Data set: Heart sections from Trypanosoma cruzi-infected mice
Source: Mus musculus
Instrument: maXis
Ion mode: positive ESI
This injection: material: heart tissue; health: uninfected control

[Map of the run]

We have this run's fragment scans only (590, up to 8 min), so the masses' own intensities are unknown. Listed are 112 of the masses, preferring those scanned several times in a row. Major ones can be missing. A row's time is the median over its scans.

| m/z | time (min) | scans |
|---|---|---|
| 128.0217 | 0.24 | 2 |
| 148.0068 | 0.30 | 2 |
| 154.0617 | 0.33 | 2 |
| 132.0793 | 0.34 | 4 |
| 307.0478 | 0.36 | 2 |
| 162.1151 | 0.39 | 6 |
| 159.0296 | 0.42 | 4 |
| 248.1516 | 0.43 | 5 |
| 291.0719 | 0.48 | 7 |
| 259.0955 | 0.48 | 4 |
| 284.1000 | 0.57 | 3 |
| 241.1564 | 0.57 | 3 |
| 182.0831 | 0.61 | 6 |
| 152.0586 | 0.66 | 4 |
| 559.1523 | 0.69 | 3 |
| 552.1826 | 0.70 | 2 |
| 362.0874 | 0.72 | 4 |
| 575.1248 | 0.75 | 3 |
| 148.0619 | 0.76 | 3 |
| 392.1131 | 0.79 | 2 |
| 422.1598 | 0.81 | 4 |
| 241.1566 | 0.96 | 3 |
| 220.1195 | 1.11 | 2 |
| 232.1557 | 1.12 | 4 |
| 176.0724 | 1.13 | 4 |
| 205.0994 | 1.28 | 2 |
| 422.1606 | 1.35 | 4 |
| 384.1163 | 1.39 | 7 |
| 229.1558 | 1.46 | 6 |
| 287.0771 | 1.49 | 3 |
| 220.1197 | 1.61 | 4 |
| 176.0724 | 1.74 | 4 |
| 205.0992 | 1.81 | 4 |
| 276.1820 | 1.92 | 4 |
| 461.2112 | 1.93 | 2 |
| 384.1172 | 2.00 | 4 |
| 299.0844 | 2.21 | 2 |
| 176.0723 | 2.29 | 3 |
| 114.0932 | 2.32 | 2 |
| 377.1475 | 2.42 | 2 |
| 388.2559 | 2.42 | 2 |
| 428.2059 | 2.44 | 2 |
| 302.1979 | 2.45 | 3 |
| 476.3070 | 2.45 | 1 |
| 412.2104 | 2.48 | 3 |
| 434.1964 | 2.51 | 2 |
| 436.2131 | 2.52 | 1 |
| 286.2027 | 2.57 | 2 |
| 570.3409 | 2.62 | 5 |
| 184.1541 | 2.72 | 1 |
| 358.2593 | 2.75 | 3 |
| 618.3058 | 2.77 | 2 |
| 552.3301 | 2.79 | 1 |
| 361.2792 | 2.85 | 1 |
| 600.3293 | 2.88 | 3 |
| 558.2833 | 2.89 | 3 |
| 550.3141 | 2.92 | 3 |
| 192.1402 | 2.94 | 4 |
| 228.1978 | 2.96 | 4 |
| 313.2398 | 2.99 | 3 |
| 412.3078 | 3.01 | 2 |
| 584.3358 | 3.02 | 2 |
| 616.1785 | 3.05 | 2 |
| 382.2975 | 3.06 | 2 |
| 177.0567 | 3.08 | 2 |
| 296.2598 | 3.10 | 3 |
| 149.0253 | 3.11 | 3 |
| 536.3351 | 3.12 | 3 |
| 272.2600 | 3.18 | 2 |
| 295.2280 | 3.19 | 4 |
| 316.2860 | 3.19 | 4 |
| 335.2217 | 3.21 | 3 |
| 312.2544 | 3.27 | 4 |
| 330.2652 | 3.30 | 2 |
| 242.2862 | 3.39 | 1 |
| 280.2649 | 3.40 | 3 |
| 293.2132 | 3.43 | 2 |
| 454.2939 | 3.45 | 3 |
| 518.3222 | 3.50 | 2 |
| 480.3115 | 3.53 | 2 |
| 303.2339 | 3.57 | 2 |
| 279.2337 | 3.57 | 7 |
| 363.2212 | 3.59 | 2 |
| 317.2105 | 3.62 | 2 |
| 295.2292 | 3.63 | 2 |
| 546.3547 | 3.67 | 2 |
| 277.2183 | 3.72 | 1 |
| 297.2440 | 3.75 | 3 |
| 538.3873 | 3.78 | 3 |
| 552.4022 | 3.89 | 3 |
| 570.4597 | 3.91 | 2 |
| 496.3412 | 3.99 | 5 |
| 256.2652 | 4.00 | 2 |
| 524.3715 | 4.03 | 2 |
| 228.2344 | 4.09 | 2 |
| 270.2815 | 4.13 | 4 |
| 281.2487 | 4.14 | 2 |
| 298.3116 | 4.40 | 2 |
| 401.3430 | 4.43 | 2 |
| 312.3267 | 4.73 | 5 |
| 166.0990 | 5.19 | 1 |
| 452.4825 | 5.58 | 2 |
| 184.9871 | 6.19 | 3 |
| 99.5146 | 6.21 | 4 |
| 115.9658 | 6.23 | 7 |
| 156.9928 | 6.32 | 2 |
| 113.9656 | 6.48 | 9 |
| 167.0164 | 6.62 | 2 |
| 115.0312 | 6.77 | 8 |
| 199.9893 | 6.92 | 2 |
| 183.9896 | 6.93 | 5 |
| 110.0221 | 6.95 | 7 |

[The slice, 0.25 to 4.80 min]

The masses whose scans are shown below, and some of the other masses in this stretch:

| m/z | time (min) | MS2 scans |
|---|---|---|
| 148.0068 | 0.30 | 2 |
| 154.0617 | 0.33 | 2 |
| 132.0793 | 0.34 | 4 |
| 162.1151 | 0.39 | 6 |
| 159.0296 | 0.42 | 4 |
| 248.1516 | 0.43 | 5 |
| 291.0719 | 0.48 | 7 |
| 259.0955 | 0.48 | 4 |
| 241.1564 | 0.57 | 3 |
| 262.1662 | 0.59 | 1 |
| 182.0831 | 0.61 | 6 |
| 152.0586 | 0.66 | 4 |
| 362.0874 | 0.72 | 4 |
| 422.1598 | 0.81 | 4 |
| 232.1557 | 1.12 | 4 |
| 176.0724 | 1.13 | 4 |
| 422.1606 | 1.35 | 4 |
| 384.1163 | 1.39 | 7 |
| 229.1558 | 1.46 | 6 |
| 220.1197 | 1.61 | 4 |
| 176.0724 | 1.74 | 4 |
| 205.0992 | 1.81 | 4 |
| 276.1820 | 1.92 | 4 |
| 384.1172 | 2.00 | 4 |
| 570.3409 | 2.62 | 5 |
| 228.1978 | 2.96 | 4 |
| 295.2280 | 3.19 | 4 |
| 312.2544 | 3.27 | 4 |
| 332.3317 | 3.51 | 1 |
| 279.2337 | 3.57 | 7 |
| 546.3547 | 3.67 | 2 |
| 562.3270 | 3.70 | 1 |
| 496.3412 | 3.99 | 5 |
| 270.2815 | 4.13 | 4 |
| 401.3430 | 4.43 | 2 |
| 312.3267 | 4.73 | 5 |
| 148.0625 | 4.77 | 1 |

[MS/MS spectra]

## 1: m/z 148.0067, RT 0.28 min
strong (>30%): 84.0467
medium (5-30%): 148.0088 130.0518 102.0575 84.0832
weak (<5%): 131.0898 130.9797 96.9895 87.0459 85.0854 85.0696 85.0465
Best ion formula, uncertain: C4H6NO3S+. This scan alone may not settle the call. Some main peaks are unassigned, so the spectrum may be mixed.

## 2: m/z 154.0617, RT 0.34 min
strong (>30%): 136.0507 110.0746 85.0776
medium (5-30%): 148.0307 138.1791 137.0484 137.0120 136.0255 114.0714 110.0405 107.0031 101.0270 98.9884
Best ion formula, uncertain: C6H8N3O2+. This scan alone may not settle the call. Some main peaks are unassigned, so the spectrum may be mixed.

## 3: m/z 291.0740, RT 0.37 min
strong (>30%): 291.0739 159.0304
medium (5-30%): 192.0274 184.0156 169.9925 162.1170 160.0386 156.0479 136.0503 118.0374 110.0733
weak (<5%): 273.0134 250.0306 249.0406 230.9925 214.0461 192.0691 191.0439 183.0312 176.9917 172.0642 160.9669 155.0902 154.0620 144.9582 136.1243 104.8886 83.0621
Tentatively Inosine, O=c1nc[nH]c2c1ncn2C1OC(CO)C(O)C1O (C10H12N4O5, [M+Na]+). This scan alone may not settle the call.
Ranked candidates for C10H12N4O5 [M+Na]+:
Inosine, O=c1nc[nH]c2c1ncn2C1OC(CO)C(O)C1O: 0.63
Allopurinol riboside, OCC1OC(n2ncc3c(O)ncnc32)C(O)C1O: 0.03
other: 0.34
Peak assignments:
118.0374 = C4H5N3Na+
136.0503 = C6H6N3O+

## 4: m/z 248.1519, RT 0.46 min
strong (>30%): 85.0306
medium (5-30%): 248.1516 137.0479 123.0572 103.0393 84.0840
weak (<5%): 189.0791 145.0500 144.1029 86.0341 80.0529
Best ion formula, uncertain: C11H22NO5+. Some main peaks are unassigned, so the spectrum may be mixed.

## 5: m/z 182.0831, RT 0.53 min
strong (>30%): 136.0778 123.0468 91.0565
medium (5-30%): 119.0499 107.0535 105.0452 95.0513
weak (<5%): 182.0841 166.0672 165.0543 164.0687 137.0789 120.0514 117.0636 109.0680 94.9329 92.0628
Composition C9H12NO3+; not identified further. Some main peaks are unassigned, so the spectrum may be mixed.

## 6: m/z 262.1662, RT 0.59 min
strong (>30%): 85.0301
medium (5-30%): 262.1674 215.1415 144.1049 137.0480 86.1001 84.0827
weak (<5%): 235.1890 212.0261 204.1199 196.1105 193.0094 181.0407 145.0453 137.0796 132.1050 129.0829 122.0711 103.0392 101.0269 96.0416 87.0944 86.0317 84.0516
Best ion formula, uncertain: C12H24NO5+.
Peak assignments:
84.0827 = C5H10N+
85.0301 = C4H5O2+
262.1674 = C12H24NO5+ precursor

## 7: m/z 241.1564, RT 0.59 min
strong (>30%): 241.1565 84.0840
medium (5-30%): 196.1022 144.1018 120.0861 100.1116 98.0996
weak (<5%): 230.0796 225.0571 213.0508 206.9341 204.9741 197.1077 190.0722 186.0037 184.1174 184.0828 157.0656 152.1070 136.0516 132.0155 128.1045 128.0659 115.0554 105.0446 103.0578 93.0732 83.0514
Best ion formula, uncertain: C12H21N2O3+. This scan alone may not settle the call.

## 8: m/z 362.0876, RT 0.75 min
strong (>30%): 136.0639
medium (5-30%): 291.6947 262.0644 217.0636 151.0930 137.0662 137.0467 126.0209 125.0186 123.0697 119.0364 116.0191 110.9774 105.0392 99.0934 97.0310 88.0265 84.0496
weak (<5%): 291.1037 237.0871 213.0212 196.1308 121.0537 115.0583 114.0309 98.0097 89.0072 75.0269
Best ion formula, uncertain: C11H17N5O7P+. This scan alone may not settle the call.
Ranked candidates for C11H16N5O7P [M+H]+:
COP(=O)(O)OCC1OC(n2cnc3c(N)ncnc32)C(O)C1O: 0.14
2'-O-methyladenosine 5'-monophosphate, COC1C(O)C(COP(=O)(O)O)OC1n1cnc2c(N)ncnc21: 0.06
Nc1ncnc2c1ncn2C1OC(COCP(=O)(O)O)C(O)C1O: 0.03
other: 0.77
Peak assignments:
99.0934 = C5H11N2+

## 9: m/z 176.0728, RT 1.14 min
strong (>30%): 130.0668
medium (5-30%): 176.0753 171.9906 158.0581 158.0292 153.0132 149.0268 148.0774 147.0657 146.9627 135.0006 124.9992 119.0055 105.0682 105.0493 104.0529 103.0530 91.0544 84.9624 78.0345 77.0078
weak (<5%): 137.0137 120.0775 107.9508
Likely formula C10H9NO2 ([M+H]+, ion C10H10NO2+). This scan alone may not settle the call.
Ranked candidates for C10H9NO2 [M+H]+:
7-hydroxy-4-methyl-1H-quinolin-2-one, Cc1cc(=O)[nH]c2cc(O)ccc12: 0.07
Indole-3-acetic acid, O=C(O)Cc1c[nH]c2ccccc12: 0.03
other: 0.90
Peak assignments:
78.0345 = C5H4N+ (C5H6O2 lost)
91.0544 = C7H7+ (C3H3NO2 lost)
103.0530 = C8H7+ (C2H3NO2 lost)
105.0682 = C8H9+ (C2HNO2 lost)
130.0668 = C9H8N+ (CH2O2 lost)
148.0774 = C9H10NO+ (CO lost)

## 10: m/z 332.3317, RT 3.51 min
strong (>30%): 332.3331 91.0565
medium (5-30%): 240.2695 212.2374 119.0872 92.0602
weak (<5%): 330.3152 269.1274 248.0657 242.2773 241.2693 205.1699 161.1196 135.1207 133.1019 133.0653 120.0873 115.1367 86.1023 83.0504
Composition C23H42N+; not identified further. Some main peaks are unassigned, so the spectrum may be mixed.

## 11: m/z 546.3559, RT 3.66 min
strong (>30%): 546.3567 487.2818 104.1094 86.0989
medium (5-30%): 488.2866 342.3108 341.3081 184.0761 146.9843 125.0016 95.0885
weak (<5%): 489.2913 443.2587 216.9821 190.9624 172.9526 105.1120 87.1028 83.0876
A weak lead: LPC 18:0, C26H54NO7P, [M+Na]+.

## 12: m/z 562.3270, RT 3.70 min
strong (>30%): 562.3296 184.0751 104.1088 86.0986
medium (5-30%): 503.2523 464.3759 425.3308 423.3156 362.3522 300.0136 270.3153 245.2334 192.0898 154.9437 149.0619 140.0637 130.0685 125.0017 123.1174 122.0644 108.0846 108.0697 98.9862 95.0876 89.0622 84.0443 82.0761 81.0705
Elutes with scan 11, and together they fit one molecule, C26H54NO7P, as [M+Na]+ there and [M+K]+ here. So this ion is probably C26H54KNO7P+.
Peak assignments:
81.0705 = C6H9+
84.0443 = C4H6NO+
104.1088 = C5H14NO+
123.1174 = C9H15+
270.3153 = C18H40N+
503.2523 = C23H45KO7P+ (C3H9N lost)
562.3296 = C26H54KNO7P+ precursor

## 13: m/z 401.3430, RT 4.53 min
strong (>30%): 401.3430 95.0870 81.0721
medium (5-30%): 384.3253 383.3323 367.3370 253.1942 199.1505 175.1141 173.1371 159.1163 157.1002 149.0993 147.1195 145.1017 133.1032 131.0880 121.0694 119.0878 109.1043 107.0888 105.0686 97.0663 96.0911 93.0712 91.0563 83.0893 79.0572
Composition C27H45O2+; not identified further.

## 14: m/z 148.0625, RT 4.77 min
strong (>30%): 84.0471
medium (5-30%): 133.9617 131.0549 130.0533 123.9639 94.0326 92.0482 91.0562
Best ion formula, uncertain: C5H10NO4+. Some main peaks are unassigned, so the spectrum may be mixed.

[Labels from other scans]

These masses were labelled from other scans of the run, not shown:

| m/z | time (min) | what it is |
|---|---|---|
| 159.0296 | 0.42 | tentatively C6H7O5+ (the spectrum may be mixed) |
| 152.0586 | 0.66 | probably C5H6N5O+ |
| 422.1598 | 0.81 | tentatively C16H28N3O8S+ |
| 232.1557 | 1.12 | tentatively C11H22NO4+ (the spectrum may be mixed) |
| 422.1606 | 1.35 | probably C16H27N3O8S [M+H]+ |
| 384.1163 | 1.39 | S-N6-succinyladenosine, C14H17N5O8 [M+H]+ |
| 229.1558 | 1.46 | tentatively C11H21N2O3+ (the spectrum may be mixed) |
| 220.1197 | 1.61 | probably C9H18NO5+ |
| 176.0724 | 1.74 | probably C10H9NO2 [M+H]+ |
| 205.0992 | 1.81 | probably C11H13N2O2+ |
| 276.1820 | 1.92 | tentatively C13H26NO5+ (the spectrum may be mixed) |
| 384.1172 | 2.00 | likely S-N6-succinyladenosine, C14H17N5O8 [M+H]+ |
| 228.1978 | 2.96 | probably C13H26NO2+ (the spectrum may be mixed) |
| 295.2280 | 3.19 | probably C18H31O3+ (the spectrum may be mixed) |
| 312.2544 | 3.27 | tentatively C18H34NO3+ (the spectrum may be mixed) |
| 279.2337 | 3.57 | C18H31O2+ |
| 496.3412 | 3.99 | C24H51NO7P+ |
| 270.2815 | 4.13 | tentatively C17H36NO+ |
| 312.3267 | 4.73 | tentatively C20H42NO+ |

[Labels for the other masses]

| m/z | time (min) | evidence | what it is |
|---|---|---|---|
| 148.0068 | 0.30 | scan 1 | tentatively C4H6NO3S+ (the spectrum may be mixed) |
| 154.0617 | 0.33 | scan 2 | tentatively C6H8N3O2+ (the spectrum may be mixed) |
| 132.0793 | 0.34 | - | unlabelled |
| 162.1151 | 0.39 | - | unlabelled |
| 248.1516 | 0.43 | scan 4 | tentatively C11H22NO5+ (the spectrum may be mixed) |
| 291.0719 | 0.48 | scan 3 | tentatively Inosine, C10H12N4O5 [M+Na]+ |
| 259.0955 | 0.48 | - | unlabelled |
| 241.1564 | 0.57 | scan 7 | tentatively C12H21N2O3+ |
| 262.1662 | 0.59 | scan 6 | tentatively C12H24NO5+ |
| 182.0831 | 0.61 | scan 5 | probably C9H12NO3+ (the spectrum may be mixed) |
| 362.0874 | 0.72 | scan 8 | tentatively C11H17N5O7P+ |
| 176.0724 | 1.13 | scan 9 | probably C10H9NO2 [M+H]+ |
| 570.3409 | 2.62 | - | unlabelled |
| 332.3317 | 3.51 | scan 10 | probably C23H42N+ (the spectrum may be mixed) |
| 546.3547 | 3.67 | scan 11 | tentatively LPC 18:0, C26H54NO7P [M+Na]+ |
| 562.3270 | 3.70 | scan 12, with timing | probably [M+K]+ of the molecule that gives 546.3547 (tentatively LPC 18:0) |
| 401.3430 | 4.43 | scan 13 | probably C27H45O2+ |
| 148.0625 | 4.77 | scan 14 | tentatively C5H10NO4+ (the spectrum may be mixed) |

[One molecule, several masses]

- At 3.67 min, 2 masses probably come from one molecule, tentatively LPC 18:0 (C26H54NO7P): 546.3547 [M+Na]+ and 562.3270 [M+K]+.